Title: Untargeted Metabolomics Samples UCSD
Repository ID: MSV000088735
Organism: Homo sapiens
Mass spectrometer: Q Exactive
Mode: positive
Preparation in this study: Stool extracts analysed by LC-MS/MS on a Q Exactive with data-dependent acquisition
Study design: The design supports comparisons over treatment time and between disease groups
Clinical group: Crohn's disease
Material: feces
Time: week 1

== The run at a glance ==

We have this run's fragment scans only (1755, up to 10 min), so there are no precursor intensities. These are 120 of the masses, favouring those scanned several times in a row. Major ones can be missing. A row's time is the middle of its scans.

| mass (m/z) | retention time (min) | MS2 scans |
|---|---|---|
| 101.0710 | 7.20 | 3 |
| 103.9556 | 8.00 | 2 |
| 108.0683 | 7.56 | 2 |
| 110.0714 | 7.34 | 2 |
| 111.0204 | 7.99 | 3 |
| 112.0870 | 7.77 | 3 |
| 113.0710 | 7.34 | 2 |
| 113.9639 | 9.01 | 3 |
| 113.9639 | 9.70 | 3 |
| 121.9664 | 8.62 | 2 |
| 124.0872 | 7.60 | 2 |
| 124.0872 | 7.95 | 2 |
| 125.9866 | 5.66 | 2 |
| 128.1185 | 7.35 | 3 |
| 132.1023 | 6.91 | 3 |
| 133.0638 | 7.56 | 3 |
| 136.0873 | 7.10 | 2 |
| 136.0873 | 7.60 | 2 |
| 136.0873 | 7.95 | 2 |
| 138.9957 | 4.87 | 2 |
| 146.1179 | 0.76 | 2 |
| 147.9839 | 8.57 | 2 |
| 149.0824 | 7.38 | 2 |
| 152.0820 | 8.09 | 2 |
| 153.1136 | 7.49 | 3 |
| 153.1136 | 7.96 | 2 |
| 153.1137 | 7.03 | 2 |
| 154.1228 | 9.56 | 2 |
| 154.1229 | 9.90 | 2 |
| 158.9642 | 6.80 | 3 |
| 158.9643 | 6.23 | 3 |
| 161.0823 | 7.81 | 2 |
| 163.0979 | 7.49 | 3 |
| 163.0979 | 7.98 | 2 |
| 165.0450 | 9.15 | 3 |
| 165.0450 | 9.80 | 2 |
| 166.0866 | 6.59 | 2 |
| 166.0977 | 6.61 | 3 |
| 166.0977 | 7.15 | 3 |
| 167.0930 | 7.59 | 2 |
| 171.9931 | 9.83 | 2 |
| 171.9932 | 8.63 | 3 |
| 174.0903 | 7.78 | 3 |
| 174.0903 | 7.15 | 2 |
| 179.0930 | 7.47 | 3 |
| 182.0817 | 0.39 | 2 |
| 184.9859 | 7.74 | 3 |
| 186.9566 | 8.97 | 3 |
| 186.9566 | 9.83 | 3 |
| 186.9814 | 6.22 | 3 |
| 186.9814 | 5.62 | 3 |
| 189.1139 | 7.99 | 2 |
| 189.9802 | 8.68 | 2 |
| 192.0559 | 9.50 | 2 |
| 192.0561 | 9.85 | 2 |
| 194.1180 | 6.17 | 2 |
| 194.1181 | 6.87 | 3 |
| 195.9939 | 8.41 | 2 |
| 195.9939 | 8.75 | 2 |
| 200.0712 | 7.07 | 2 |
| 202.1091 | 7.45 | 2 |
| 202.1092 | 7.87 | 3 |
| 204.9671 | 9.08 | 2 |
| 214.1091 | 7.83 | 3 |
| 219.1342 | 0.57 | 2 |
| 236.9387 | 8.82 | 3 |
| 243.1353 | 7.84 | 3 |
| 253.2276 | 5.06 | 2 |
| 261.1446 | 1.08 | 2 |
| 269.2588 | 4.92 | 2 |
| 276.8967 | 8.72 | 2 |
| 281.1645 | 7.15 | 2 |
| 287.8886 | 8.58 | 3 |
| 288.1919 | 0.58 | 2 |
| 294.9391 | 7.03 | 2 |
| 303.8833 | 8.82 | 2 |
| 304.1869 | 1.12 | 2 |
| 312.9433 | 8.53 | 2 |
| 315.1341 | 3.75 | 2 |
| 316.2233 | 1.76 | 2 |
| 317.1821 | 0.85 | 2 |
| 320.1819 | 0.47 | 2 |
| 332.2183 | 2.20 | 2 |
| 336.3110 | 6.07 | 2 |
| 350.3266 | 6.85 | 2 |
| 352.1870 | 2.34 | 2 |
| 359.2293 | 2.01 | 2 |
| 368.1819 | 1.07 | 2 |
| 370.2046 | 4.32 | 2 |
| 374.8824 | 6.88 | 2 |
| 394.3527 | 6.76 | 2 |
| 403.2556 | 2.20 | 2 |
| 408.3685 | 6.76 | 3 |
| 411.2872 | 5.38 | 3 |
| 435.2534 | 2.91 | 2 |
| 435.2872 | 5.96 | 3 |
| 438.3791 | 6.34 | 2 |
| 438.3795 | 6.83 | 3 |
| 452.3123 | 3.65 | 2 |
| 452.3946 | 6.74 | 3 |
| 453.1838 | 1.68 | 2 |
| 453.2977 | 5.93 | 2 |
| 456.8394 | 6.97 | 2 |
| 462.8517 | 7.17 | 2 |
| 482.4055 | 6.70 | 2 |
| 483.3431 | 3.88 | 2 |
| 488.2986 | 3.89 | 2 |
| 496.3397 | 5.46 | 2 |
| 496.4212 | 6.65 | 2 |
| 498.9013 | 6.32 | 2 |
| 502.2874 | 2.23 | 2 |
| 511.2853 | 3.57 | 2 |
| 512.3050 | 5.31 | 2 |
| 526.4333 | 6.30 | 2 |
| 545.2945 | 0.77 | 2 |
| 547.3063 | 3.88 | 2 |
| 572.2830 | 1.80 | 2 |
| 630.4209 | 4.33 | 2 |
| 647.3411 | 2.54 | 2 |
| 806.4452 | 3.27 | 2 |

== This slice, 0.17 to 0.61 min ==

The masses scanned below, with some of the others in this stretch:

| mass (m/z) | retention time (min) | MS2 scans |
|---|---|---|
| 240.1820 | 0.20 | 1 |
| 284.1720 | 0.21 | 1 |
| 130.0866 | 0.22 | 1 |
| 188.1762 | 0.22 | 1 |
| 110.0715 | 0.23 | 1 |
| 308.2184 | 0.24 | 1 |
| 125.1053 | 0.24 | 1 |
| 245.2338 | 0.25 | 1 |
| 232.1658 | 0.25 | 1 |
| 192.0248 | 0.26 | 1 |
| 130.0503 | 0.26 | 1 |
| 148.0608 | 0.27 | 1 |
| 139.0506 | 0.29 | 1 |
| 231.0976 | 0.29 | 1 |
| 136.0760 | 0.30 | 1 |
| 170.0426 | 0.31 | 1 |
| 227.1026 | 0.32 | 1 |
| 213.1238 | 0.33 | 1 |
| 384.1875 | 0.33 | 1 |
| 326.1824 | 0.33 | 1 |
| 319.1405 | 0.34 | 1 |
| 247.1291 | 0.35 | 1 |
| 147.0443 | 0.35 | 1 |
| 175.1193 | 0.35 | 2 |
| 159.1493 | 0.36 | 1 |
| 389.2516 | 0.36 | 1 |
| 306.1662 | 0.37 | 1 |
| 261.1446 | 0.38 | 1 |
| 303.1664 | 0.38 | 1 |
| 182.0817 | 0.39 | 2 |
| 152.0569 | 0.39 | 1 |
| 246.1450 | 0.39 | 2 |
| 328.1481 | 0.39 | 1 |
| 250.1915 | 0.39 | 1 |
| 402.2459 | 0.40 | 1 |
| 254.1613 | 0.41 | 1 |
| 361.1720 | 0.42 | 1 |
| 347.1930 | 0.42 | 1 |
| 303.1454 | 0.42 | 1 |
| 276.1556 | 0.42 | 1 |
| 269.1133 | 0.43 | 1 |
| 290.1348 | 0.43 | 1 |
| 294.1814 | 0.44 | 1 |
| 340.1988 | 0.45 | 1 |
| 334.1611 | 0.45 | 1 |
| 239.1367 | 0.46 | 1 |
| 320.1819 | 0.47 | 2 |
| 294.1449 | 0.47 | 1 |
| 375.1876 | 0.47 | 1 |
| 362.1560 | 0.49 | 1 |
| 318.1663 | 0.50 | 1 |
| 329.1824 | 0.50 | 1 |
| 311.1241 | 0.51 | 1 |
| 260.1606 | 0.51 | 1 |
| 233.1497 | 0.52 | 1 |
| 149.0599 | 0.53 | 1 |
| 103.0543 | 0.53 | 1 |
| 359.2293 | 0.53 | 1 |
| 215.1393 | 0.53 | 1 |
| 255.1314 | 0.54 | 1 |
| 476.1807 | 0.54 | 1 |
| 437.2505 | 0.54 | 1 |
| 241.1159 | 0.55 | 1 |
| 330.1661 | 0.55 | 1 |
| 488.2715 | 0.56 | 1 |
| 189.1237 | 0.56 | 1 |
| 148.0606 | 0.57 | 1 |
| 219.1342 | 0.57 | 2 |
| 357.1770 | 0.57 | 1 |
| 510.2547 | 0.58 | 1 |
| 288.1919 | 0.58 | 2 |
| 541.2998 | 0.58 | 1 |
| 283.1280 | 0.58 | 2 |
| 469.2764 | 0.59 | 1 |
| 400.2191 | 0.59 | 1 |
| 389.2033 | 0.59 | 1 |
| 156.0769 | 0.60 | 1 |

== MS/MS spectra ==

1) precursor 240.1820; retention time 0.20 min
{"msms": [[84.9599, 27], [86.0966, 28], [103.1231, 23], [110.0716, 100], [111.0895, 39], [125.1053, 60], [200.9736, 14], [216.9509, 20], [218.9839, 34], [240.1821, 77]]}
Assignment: Low-mass fragments fit 110.0716 C5H8N3+, 103.1231 C5H15N2+. Possible markers: 110.0716 (histidine immonium).

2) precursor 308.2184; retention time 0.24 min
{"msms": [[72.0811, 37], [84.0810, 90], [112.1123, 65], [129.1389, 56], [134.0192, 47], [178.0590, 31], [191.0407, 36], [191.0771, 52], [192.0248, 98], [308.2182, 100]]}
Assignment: Tentative composition C13H30N3O5+. This spectrum alone may not be enough to confirm it.
Peaks:
72.0811 = C4H10N+
84.0810 = C5H10N+
112.1123 = C7H14N+
129.1389 = C7H17N2+
308.2182 = C13H30N3O5+ precursor
Structure candidates for C13H29N3O5 [M+H]+, most likely first:
NCCCNCCCCNCC(=O)C(O)C(O)C(O)CO (in silico) 8%
NCCCNCCCCNCC1(O)OCC(O)C(O)C1O (in silico) 3%
something else 89%

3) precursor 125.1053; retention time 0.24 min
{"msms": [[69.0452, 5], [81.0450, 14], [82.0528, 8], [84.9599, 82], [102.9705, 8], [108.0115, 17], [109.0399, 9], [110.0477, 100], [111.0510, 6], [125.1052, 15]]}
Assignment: Tentative composition C5H14N2Na+. This ion alone may not settle the call. Some main peaks are unassigned, so the spectrum may be mixed.

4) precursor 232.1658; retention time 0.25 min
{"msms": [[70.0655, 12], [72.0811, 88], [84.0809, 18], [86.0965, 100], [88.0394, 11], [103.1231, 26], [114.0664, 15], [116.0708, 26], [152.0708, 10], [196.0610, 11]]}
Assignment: Ion C10H22N3O3+, likely [M+H]+ of C10H21N3O3; structure open. Likely class: Carboxylic acids and derivatives.
Peaks:
70.0655 = C4H8N+
72.0811 = C4H10N+
84.0809 = C5H10N+
86.0965 = C5H12N+
88.0394 = C3H6NO2+
103.1231 = C5H15N2+
114.0664 = C4H8N3O+
116.0708 = C5H10NO2+
Structure candidates for C10H21N3O3 [M+H]+, most likely first:
2-amino-5-(5-aminopentylamino)-5-oxopentanoic acid, NCCCCCNC(=O)CCC(N)C(=O)O 18%
CNCCCCNC(=O)CCC(N)C(=O)O (in silico) 6%
something else 76%

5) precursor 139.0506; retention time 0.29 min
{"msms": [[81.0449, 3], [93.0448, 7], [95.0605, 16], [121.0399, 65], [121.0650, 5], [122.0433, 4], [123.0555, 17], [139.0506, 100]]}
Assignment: C6H6N2O2, [M+H]+: Urocanic acid or an isomer (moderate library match). O=C(O)C=Cc1cnc[nH]1. (Azoles).
Peaks:
93.0448 = C5H5N2+
95.0605 = C5H7N2+
121.0399 = C6H5N2O+
139.0506 = C6H7N2O2+ precursor

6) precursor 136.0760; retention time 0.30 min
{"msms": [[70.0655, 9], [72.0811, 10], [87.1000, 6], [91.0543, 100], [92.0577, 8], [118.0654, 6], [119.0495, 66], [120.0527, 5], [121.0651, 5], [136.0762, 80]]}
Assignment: Composition C8H10NO+; not identified further. Possibly formed in the source.
Peaks:
70.0655 = C4H8N+
91.0543 = C7H7+
118.0654 = C8H8N+
119.0495 = C8H7O+
136.0762 = C8H10NO+ precursor

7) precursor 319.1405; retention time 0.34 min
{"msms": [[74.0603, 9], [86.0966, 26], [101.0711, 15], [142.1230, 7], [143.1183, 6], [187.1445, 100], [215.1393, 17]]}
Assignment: Tentative composition C15H19N4O4+. This spectrum alone may not be enough to confirm it.

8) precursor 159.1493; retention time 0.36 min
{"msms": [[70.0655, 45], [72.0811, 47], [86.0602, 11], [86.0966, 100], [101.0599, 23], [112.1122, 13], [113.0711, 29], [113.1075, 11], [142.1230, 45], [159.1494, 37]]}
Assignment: Tentative: C3:0 Cadaverine (C8H18N2O, [M+H]+), CCC(=O)NCCCCCN, or a close isomer.
Peaks:
70.0655 = C4H8N+
72.0811 = C4H10N+
86.0602 = C4H8NO+
86.0966 = C5H12N+
142.1230 = C8H16NO+
159.1494 = C8H19N2O+ precursor

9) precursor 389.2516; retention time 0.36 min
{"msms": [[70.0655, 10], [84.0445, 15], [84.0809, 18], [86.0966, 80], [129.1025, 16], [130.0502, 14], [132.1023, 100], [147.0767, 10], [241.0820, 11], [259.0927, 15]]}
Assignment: Low-mass fragments fit 147.0767 C5H11N2O3+, 132.1023 C6H14NO2+, 130.0502 C5H8NO3+, 129.1025 C6H13N2O+, 86.0966 C5H12N+, 84.0809 C5H10N+, 84.0445 C4H6NO+, 70.0655 C4H8N+. Possible markers: 86.0966 (leucine or isoleucine immonium), 84.0809 (lysine or pipecolate immonium).

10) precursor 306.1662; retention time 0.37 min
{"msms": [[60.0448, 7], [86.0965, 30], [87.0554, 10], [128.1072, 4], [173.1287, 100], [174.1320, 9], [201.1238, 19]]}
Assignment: Ion C12H24N3O6+, likely [M+H]+ of C12H23N3O6; structure open.
Peaks:
60.0448 = C2H6NO+
86.0965 = C5H12N+
87.0554 = C3H7N2O+
128.1072 = C7H14NO+
173.1287 = C8H17N2O2+
201.1238 = C9H17N2O3+
Structure candidates for C12H23N3O6 [M+H]+, most likely first:
Ser-Leu-Ser, CC(C)CC(NC(=O)C(N)CO)C(=O)NC(CO)C(=O)O 17%
Leu-Ser-Ser, CC(C)CC(N)C(=O)NC(CO)C(=O)NC(CO)C(=O)O 3%
something else 80%

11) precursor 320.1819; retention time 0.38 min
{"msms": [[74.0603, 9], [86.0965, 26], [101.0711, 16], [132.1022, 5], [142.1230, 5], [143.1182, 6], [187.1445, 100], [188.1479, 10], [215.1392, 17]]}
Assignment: Ion C13H26N3O6+, likely [M+H]+ of C13H25N3O6; structure open. Likely class: Polypeptides.
Peaks:
74.0603 = C3H8NO+
86.0965 = C5H12N+
101.0711 = C4H9N2O+
132.1022 = C6H14NO2+
142.1230 = C8H16NO+
143.1182 = C7H15N2O+
187.1445 = C9H19N2O2+
215.1392 = C10H19N2O3+
Structure candidates for C13H25N3O6 [M+H]+, most likely first:
Thr-Leu-Ser, CC(C)CC(NC(=O)C(N)C(C)O)C(=O)NC(CO)C(=O)O 6%
Thr-Ile-Ser, CCC(C)C(NC(=O)C(N)C(C)O)C(=O)NC(CO)C(=O)O 4%
something else 90%

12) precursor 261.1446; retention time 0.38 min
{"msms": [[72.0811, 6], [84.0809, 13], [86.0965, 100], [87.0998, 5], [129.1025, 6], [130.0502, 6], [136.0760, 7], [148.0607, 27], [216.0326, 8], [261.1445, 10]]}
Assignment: Leu-Glu, C11H20N2O5, [M+H]+, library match (level 2). SMILES CC(C)CC(N)C(=O)NC(CCC(=O)O)C(=O)O Isomers are not excluded.
Peaks:
72.0811 = C4H10N+
84.0809 = C5H10N+
86.0965 = C5H12N+
129.1025 = C6H13N2O+
130.0502 = C5H8NO3+
136.0760 = C8H10NO+
148.0607 = C5H10NO4+
261.1445 = C11H21N2O5+ precursor

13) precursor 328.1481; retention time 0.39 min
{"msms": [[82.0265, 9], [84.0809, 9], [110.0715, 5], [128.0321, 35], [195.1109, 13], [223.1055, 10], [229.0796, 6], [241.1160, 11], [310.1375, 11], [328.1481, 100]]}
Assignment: Elutes with scan 10, and the two masses fit one molecule, C12H23N3O6, as [M+H]+ there and [M+Na]+ here. The ion is then C12H23N3NaO6+.
Peaks:
82.0265 = C2H5NNaO+
84.0809 = C5H10N+
110.0715 = C5H8N3+
128.0321 = C3H7NNaO3+
195.1109 = C8H16N2NaO2+
223.1055 = C9H16N2NaO3+
229.0796 = C7H14N2NaO5+
241.1160 = C9H18N2NaO4+
310.1375 = C12H21N3NaO5+
328.1481 = C12H23N3NaO6+ precursor

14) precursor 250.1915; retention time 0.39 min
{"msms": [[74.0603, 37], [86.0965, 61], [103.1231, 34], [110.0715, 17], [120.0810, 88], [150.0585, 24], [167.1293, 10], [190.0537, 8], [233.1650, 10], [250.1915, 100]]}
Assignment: Ion C14H24N3O+, likely [M+H]+ of C14H23N3O; structure open.
Peaks:
74.0603 = C3H8NO+
86.0965 = C5H12N+
103.1231 = C5H15N2+
110.0715 = C5H8N3+
120.0810 = C8H10N+
233.1650 = C14H21N2O+
250.1915 = C14H24N3O+ precursor
Structure candidates for C14H23N3O [M+H]+, most likely first:
2-amino-N-(5-aminopentyl)-3-phenylpropanamide, NCCCCCNC(=O)C(N)Cc1ccccc1 (in silico) 22%
something else 78%

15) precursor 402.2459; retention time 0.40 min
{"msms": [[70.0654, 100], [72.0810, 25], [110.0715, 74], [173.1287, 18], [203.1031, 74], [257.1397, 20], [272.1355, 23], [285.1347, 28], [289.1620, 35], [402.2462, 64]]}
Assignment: Tentative composition C16H32N7O5+.
Peaks:
70.0654 = C4H8N+
72.0810 = C4H10N+
110.0715 = C5H8N3+
173.1287 = C8H17N2O2+
203.1031 = C8H15N2O4+
272.1355 = C10H18N5O4+
289.1620 = C10H21N6O4+
402.2462 = C16H32N7O5+ precursor
Structure candidates for C16H31N7O5 [M+H]+, most likely first:
Ile-Asn-Arg, CCC(C)C(N)C(=O)NC(CC(N)=O)C(=O)NC(CCCN=C(N)N)C(=O)O 14%
Leu-Arg-Asn, CC(C)CC(N)C(=O)NC(CCCN=C(N)N)C(=O)NC(CC(N)=O)C(=O)O 6%
Arg-Leu-Asn, CC(C)CC(NC(=O)C(N)CCCN=C(N)N)C(=O)NC(CC(N)=O)C(=O)O 5%
Arg-Asn-Leu, CC(C)CC(NC(=O)C(CC(N)=O)NC(=O)C(N)CCCN=C(N)N)C(=O)O 5%
Ile-Arg-Asn, CCC(C)C(N)C(=O)NC(CCCN=C(N)N)C(=O)NC(CC(N)=O)C(=O)O 4%
something else 66%

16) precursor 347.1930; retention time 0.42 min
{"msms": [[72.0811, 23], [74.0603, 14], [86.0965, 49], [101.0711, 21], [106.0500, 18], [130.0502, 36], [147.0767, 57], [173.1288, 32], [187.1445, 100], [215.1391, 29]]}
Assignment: Ion C14H27N4O6+, likely [M+H]+ of C14H26N4O6; structure open.
Peaks:
72.0811 = C4H10N+
74.0603 = C3H8NO+
86.0965 = C5H12N+
101.0711 = C4H9N2O+
106.0500 = C3H8NO3+
130.0502 = C5H8NO3+
147.0767 = C5H11N2O3+
173.1288 = C8H17N2O2+
187.1445 = C9H19N2O2+
215.1391 = C10H19N2O3+

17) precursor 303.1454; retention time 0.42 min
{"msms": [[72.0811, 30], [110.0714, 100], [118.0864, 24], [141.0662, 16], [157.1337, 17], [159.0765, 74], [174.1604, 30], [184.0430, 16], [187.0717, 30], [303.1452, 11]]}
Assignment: Ion C15H19N4O3+, likely [M+H]+ of C15H18N4O3; structure open. Likely class: Carboxylic acids and derivatives.
Peaks:
72.0811 = C4H10N+
110.0714 = C5H8N3+
118.0864 = C5H12NO2+
141.0662 = C6H9N2O2+
159.0765 = C6H11N2O3+
303.1452 = C15H19N4O3+ precursor
Structure candidates for C15H18N4O3 [M+H]+, most likely first:
Histidinyl-Phenylalanine, NC(Cc1cnc[nH]1)C(=O)NC(Cc1ccccc1)C(=O)O 23%
something else 77%

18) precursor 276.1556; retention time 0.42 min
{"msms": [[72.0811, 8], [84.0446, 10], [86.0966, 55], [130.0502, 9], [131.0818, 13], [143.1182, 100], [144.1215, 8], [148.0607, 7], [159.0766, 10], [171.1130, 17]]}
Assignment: Ion C11H22N3O5+, likely [M+H]+ of C11H21N3O5; structure open. Likely class: Polypeptides.
Peaks:
72.0811 = C4H10N+
84.0446 = C4H6NO+
86.0966 = C5H12N+
130.0502 = C5H8NO3+
131.0818 = C5H11N2O2+
143.1182 = C7H15N2O+
148.0607 = C5H10NO4+
159.0766 = C6H11N2O3+
171.1130 = C8H15N2O2+
Structure candidates for C11H21N3O5 [M+H]+, most likely first:
Gly-Leu-Ser, CC(C)CC(NC(=O)CN)C(=O)NC(CO)C(=O)O 15%
something else 85%

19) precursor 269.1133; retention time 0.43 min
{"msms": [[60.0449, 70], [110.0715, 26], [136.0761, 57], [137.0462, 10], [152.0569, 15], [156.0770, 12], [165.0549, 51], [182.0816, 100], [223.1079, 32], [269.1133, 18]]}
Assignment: Tentative: Ser-Tyr (C12H16N2O5, [M+H]+), NC(CO)C(=O)NC(Cc1ccc(O)cc1)C(=O)O, or a close isomer. Belongs to Organic acids and derivatives / Carboxylic acids and derivatives.
Peaks:
60.0449 = C2H6NO+
136.0761 = C8H10NO+
165.0549 = C9H9O3+
182.0816 = C9H12NO3+
223.1079 = C11H15N2O3+
269.1133 = C12H17N2O5+ precursor

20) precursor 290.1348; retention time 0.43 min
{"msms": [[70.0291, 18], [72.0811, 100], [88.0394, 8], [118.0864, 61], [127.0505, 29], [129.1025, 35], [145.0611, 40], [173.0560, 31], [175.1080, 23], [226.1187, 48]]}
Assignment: Ion C11H20N3O6+, likely [M+H]+ of C11H19N3O6; structure open. Likely class: Polypeptides.
Peaks:
70.0291 = C3H4NO+
72.0811 = C4H10N+
88.0394 = C3H6NO2+
118.0864 = C5H12NO2+
127.0505 = C5H7N2O2+
129.1025 = C6H13N2O+
145.0611 = C5H9N2O3+
173.0560 = C6H9N2O4+
175.1080 = C7H15N2O3+
226.1187 = C10H16N3O3+
Structure candidates for C11H19N3O6 [M+H]+, most likely first:
Asp-Gly-Val, CC(C)C(NC(=O)CNC(=O)C(N)CC(=O)O)C(=O)O 43%
something else 57%

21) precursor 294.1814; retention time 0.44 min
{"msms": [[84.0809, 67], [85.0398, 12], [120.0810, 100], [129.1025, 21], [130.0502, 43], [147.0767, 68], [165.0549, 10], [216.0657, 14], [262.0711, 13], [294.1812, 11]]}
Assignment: Composition C15H24N3O3+; not identified further. Likely class: Carboxylic acids and derivatives.
Peaks:
84.0809 = C5H10N+
85.0398 = C3H5N2O+
120.0810 = C8H10N+
129.1025 = C6H13N2O+
130.0502 = C5H8NO3+
147.0767 = C5H11N2O3+
165.0549 = C9H9O3+
294.1812 = C15H24N3O3+ precursor

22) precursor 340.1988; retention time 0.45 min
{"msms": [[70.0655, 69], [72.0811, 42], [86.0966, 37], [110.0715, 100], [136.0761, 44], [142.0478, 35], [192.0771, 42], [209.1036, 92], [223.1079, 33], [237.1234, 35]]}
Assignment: Ion C15H26N5O4+, likely [M+H]+ of C15H25N5O4; structure open.
Peaks:
70.0655 = C4H8N+
72.0811 = C4H10N+
86.0966 = C5H12N+
110.0715 = C5H8N3+
136.0761 = C8H10NO+
142.0478 = C4H6N4O2+•
192.0771 = C9H10N3O2+
209.1036 = C9H13N4O2+
223.1079 = C11H15N2O3+
237.1234 = C12H17N2O3+
Structure candidates for C15H25N5O4 [M+H]+, most likely first:
CCC(C)C(NC(=O)C(Cc1cnc[nH]1)NC(=O)C(C)N)C(=O)O 9%
CC(C)CC(NC(=O)C(Cc1cnc[nH]1)NC(=O)C(C)N)C(=O)O 4%
something else 87%

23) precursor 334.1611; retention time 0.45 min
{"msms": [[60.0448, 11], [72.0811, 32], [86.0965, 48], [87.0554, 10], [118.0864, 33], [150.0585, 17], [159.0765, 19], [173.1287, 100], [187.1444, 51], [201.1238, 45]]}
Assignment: Ion C13H24N3O7+, likely [M+H]+ of C13H23N3O7; structure open.
Peaks:
60.0448 = C2H6NO+
72.0811 = C4H10N+
86.0965 = C5H12N+
87.0554 = C3H7N2O+
118.0864 = C5H12NO2+
159.0765 = C6H11N2O3+
173.1287 = C8H17N2O2+
187.1444 = C9H19N2O2+
201.1238 = C9H17N2O3+

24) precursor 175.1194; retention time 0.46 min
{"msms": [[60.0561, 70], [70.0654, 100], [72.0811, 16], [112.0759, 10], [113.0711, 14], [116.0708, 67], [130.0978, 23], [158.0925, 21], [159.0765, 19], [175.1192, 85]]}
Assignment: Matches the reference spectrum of Arginine. Formula C6H14N4O2, ion [M+H]+, structure N=C(N)NCCCC(N)C(=O)O. Compound class: Organic acids and derivatives > Carboxylic acids and derivatives.
Peaks:
70.0654 = C4H8N+
72.0811 = C4H10N+
113.0711 = C5H9N2O+
116.0708 = C5H10NO2+ from *CCCC(N)C(=O)O
130.0978 = C5H12N3O+
158.0925 = C6H12N3O2+
175.1192 = C6H15N4O2+ precursor

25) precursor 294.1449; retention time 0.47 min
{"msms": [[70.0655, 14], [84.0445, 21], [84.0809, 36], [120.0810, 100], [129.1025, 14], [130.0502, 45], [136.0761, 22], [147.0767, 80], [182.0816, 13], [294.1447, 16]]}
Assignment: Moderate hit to Phe-Gln, NC(=O)CCC(NC(=O)C(N)Cc1ccccc1)C(=O)O; C14H19N3O4 as [M+H]+. The formula is firmer than the structure.
Peaks:
84.0445 = C4H6NO+
84.0809 = C5H10N+
120.0810 = C8H10N+
129.1025 = C6H13N2O+
130.0502 = C5H8NO3+
147.0767 = C5H11N2O3+
294.1447 = C14H20N3O4+ precursor

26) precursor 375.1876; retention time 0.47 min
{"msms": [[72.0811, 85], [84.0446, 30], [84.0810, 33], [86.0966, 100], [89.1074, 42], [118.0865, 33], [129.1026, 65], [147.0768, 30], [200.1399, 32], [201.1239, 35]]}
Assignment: Ion C15H27N4O7+, likely [M+H]+ of C15H26N4O7; structure open.
Peaks:
72.0811 = C4H10N+
84.0446 = C4H6NO+
84.0810 = C5H10N+
86.0966 = C5H12N+
89.1074 = C4H13N2+
118.0865 = C5H12NO2+
129.1026 = C6H13N2O+
147.0768 = C5H11N2O3+
200.1399 = C9H18N3O2+
201.1239 = C9H17N2O3+

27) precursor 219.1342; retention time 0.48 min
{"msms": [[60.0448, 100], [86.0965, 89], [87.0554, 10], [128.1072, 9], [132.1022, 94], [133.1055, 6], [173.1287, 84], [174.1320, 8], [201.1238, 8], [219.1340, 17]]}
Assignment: Putatively Serylleucine (C9H18N2O4, [M+H]+): O=C(O)C(CC(C)C)NC(=O)C(N)CO Regioisomers cannot be ruled out by MS2. Belongs to Organic acids and derivatives / Carboxylic acids and derivatives.
Peaks:
60.0448 = C2H6NO+
86.0965 = C5H12N+
87.0554 = C3H7N2O+
128.1072 = C7H14NO+
132.1022 = C6H14NO2+
173.1287 = C8H17N2O2+
201.1238 = C9H17N2O3+
219.1340 = C9H19N2O4+ precursor

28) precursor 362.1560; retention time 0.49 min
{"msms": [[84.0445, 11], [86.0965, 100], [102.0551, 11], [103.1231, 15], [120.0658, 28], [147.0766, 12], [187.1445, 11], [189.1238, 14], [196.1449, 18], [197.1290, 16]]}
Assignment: Ion C14H24N3O8+, likely [M+H]+ of C14H23N3O8; structure open.
Peaks:
84.0445 = C4H6NO+
86.0965 = C5H12N+
102.0551 = C4H8NO2+
103.1231 = C5H15N2+
120.0658 = C4H10NO3+
147.0766 = C5H11N2O3+
187.1445 = C9H19N2O2+
189.1238 = C8H17N2O3+
196.1449 = C10H18N3O+
197.1290 = C10H17N2O2+

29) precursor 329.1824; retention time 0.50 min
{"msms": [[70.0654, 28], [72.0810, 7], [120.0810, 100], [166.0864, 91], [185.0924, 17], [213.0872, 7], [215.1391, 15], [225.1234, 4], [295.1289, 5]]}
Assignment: [M+H]+ of C14H24N4O5; a weak lead is Asn-Pro-Val, CC(C)C(NC(=O)C1CCCN1C(=O)C(N)CC(N)=O)C(=O)O or something close to it.
Peaks:
70.0654 = C4H8N+
72.0810 = C4H10N+
120.0810 = C8H10N+
166.0864 = C9H12NO2+
185.0924 = C8H13N2O3+
213.0872 = C9H13N2O4+
215.1391 = C10H19N2O3+
225.1234 = C11H17N2O3+

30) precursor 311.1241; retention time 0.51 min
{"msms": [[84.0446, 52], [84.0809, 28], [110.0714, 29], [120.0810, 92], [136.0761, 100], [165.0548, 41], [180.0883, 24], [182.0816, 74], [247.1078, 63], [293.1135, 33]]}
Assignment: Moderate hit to alpha-Glutamyl-Tyrosine, NC(CCC(=O)O)C(=O)NC(Cc1ccc(O)cc1)C(=O)O; C14H18N2O6 as [M+H]+. The formula is firmer than the structure.
Peaks:
84.0446 = C4H6NO+
84.0809 = C5H10N+
120.0810 = C8H10N+
136.0761 = C8H10NO+
165.0548 = C9H9O3+
182.0816 = C9H12NO3+
247.1078 = C13H15N2O3+
293.1135 = C14H17N2O5+

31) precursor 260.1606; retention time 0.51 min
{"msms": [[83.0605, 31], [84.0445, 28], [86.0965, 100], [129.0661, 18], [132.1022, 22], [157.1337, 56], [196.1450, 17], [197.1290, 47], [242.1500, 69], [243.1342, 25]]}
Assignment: Ion C11H22N3O4+, likely [M+H]+ of C11H21N3O4; structure open. Likely class: Carboxylic acids and derivatives.
Peaks:
83.0605 = C4H7N2+
84.0445 = C4H6NO+
86.0965 = C5H12N+
129.0661 = C5H9N2O2+
132.1022 = C6H14NO2+
157.1337 = C8H17N2O+
196.1450 = C10H18N3O+
197.1290 = C10H17N2O2+
242.1500 = C11H20N3O3+
243.1342 = C11H19N2O4+
Structure candidates for C11H21N3O4 [M+H]+, most likely first:
Gln-Ile, CCC(C)C(NC(=O)C(N)CCC(N)=O)C(=O)O 10%
Gln-Leu, CC(C)CC(NC(=O)C(N)CCC(N)=O)C(=O)O 6%
something else 84%

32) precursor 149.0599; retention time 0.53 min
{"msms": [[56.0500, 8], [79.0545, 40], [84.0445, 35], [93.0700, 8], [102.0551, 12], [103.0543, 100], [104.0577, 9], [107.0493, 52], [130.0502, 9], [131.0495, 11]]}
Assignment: Composition C9H9O2+; not identified further. Possibly formed in the source.
Peaks:
79.0545 = C6H7+
93.0700 = C7H9+
103.0543 = C8H7+
107.0493 = C7H7O+
131.0495 = C9H7O+

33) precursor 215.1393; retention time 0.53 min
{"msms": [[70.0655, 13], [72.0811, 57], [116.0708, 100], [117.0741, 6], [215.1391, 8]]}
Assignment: C10H18N2O3, seen as [M+H]+. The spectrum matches Valylproline, CC(C)C(N)C(=O)N1CCCC1C(=O)O (MSI level 2). Compound class: Carboxylic acids and derivatives.
Peaks:
70.0655 = C4H8N+ pyrrolinium (proline/pyrrolidine immonium)
72.0811 = C4H10N+ valine immonium
116.0708 = C5H10NO2+ from *N1CCCC1C(=O)O
215.1391 = C10H19N2O3+ precursor

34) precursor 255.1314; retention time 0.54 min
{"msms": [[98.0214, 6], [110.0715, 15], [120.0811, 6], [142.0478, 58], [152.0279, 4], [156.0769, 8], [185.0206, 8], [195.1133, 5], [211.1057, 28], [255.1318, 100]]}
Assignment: Ion C10H20N2NaO4+, likely [M+Na]+ of C10H20N2O4; structure open. Likely class: Carboxylic acids and derivatives.
Peaks:
98.0214 = C2H5NNaO2+
120.0811 = C8H10N+
142.0478 = C4H9NNaO3+
195.1133 = C10H15N2O2+
211.1057 = C8H16N2NaO3+
255.1318 = C10H20N2NaO4+ precursor
Structure candidates for C10H20N2O4 [M+Na]+, most likely first:
Thr-Ile, CCC(C)C(NC(=O)C(N)C(C)O)C(=O)O 19%
Threonylleucine, CC(C)CC(NC(=O)C(N)C(C)O)C(=O)O 10%
Ile-Thr, CCC(C)C(N)C(=O)NC(C(=O)O)C(C)O 4%
something else 67%

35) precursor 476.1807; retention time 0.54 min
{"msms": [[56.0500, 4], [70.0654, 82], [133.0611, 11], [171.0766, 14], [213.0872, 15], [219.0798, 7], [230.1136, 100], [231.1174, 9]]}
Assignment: Composition C18H30N5O8S+; not identified further. Likely class: Carboxylic acids and derivatives.
Peaks:
56.0500 = C3H6N+
70.0654 = C4H8N+
133.0611 = C4H9N2O3+
171.0766 = C7H11N2O3+
213.0872 = C9H13N2O4+
230.1136 = C9H16N3O4+

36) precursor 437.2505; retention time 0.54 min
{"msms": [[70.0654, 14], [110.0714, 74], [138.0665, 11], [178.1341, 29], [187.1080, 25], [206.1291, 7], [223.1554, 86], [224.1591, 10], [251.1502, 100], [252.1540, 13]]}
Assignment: Ion C20H33N6O5+, likely [M+H]+ of C20H32N6O5; structure open. Likely class: Polypeptides.
Peaks:
70.0654 = C4H8N+
110.0714 = C5H8N3+
138.0665 = C6H8N3O+
178.1341 = C10H16N3+
187.1080 = C8H15N2O3+
206.1291 = C11H16N3O+
223.1554 = C11H19N4O+
251.1502 = C12H19N4O2+
Structure candidates for C20H32N6O5 [M+H]+, most likely first:
CCC(C)C(NC(=O)C(N)Cc1cnc[nH]1)C(=O)N1CCCC1C(=O)NC(C)C(=O)O (in silico) 9%
CC(C)CC(NC(=O)C(N)Cc1cnc[nH]1)C(=O)N1CCCC1C(=O)NC(C)C(=O)O (in silico) 4%
something else 87%

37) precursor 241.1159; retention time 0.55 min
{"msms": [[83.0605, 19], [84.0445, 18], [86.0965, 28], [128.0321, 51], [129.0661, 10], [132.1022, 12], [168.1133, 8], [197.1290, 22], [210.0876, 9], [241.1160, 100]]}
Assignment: Elutes with scan 27, and the two masses fit one molecule, C9H18N2O4, as [M+H]+ there and [M+Na]+ here. That would make the ion C9H18N2NaO4+.
Peaks:
83.0605 = C4H7N2+
84.0445 = C4H6NO+
86.0965 = C5H12N+
128.0321 = C3H7NNaO3+
129.0661 = C5H9N2O2+
132.1022 = C6H14NO2+
241.1160 = C9H18N2NaO4+ precursor

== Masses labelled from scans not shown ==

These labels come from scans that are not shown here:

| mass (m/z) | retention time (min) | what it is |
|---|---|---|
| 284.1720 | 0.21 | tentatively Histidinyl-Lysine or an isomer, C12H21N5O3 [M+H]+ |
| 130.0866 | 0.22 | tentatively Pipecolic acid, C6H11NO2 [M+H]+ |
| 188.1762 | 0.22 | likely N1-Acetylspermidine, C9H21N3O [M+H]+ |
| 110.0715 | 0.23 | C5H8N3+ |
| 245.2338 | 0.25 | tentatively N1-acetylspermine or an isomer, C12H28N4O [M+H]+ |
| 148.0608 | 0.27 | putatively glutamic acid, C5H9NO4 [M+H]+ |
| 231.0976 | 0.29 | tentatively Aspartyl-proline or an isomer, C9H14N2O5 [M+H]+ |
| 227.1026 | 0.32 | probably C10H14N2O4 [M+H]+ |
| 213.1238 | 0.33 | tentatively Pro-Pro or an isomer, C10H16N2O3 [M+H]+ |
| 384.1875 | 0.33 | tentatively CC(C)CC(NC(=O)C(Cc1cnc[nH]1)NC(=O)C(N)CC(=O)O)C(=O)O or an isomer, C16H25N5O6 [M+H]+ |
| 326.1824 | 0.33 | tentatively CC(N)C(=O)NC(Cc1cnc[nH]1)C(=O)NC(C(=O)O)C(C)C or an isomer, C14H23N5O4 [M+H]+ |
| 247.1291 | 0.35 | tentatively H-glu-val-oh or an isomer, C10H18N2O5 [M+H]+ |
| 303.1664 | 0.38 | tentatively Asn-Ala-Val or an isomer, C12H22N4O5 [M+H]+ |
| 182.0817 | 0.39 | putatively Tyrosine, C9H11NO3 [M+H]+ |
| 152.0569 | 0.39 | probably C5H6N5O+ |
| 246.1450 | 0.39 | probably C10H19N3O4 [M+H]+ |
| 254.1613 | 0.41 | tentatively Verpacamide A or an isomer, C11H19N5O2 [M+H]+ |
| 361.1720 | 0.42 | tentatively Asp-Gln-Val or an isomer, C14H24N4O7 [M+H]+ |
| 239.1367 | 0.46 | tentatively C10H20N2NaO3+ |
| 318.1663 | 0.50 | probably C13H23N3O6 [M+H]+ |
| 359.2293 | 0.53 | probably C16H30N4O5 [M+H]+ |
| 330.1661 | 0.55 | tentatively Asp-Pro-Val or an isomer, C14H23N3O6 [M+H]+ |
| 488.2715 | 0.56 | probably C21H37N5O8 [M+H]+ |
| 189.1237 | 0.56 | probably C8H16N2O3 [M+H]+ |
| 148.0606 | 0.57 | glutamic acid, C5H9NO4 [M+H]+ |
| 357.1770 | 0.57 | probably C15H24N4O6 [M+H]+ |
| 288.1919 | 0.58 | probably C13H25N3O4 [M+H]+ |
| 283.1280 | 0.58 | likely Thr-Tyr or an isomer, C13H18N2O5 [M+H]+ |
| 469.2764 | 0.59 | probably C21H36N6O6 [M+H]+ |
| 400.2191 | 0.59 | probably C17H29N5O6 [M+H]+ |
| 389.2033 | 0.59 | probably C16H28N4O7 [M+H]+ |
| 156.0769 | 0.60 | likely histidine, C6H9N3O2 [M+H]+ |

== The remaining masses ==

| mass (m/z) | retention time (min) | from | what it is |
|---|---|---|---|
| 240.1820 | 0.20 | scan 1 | unknown |
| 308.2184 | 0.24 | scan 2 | tentatively C13H30N3O5+ |
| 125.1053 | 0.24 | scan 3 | tentatively C5H14N2Na+ (the spectrum may be mixed) |
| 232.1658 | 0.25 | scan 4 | probably C10H21N3O3 [M+H]+ |
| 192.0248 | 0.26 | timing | probably [M+2Na-H]+ of the molecule that gives 148.0608 (putatively glutamic acid) |
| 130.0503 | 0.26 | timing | probably [M+H-H2O]+ of the molecule that gives 148.0608 (putatively glutamic acid) |
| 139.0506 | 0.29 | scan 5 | tentatively Urocanic acid or an isomer, C6H6N2O2 [M+H]+ |
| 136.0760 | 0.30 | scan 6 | C8H10NO+ |
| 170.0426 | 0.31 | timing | probably [M+Na]+ of the molecule that gives 148.0608 (putatively glutamic acid) |
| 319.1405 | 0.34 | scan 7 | tentatively C15H19N4O4+ |
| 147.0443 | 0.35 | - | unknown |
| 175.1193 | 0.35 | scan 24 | putatively Arginine, C6H14N4O2 [M+H]+ |
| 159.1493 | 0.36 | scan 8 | tentatively C3:0 Cadaverine or an isomer, C8H18N2O [M+H]+ |
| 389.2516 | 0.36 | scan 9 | unknown |
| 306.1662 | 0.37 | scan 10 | probably C12H23N3O6 [M+H]+ |
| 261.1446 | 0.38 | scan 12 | putatively Leu-Glu or an isomer, C11H20N2O5 [M+H]+ |
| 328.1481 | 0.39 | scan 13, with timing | probably [M+Na]+ of the molecule that gives 306.1662 (C12H23N3O6) |
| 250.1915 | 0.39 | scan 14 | probably C14H23N3O [M+H]+ |
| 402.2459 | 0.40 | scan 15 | tentatively C16H32N7O5+ |
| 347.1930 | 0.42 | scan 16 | probably C14H26N4O6 [M+H]+ |
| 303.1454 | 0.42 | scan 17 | probably C15H18N4O3 [M+H]+ |
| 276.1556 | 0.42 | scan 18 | probably C11H21N3O5 [M+H]+ |
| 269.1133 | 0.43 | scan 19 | tentatively Ser-Tyr or an isomer, C12H16N2O5 [M+H]+ |
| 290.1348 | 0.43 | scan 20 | probably C11H19N3O6 [M+H]+ |
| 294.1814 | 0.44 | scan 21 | C15H24N3O3+ |
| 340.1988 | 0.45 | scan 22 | probably C15H25N5O4 [M+H]+ |
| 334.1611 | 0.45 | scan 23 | probably C13H23N3O7 [M+H]+ |
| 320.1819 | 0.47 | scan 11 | probably C13H25N3O6 [M+H]+ |
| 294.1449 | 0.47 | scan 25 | tentatively Phe-Gln or an isomer, C14H19N3O4 [M+H]+ |
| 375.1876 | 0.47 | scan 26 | probably C15H26N4O7 [M+H]+ |
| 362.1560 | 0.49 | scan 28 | probably C14H23N3O8 [M+H]+ |
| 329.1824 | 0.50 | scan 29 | tentatively Asn-Pro-Val or an isomer, C14H24N4O5 [M+H]+ |
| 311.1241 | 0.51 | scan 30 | tentatively alpha-Glutamyl-Tyrosine or an isomer, C14H18N2O6 [M+H]+ |
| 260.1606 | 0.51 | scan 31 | probably C11H21N3O4 [M+H]+ |
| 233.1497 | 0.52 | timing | probably [M+H]+ of the molecule that gives 255.1314 (C10H20N2O4) |
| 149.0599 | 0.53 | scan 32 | C9H9O2+ |
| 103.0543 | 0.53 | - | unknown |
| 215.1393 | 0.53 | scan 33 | putatively Valylproline, C10H18N2O3 [M+H]+ |
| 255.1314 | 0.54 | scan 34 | probably C10H20N2O4 [M+Na]+ |
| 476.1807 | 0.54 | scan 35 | C18H30N5O8S+ |
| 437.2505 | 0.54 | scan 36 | probably C20H32N6O5 [M+H]+ |
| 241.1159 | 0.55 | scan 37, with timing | probably [M+Na]+ of the molecule that gives 219.1342 (putatively Serylleucine or an isomer) |
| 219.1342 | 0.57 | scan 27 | putatively Serylleucine or an isomer, C9H18N2O4 [M+H]+ |
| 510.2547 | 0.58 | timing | probably [M+Na]+ of the molecule that gives 488.2715 (C21H37N5O8) |
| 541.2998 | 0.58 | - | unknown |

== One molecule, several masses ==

- At 0.27 min, 4 masses probably come from one molecule, putatively glutamic acid (C5H9NO4): 148.0608 [M+H]+, 170.0426 [M+Na]+, 130.0503 [M+H-H2O]+ and 192.0248 [M+2Na-H]+.
- At 0.37 min, 2 masses probably come from one molecule, C12H23N3O6: 306.1662 [M+H]+ and 328.1481 [M+Na]+.
- At 0.54 min, 2 masses probably come from one molecule, C10H20N2O4: 255.1314 [M+Na]+ and 233.1497 [M+H]+.
- At 0.56 min, 2 masses probably come from one molecule, C21H37N5O8: 488.2715 [M+H]+ and 510.2547 [M+Na]+.
- At 0.57 min, 2 masses probably come from one molecule, putatively Serylleucine or an isomer (C9H18N2O4): 219.1342 [M+H]+ and 241.1159 [M+Na]+.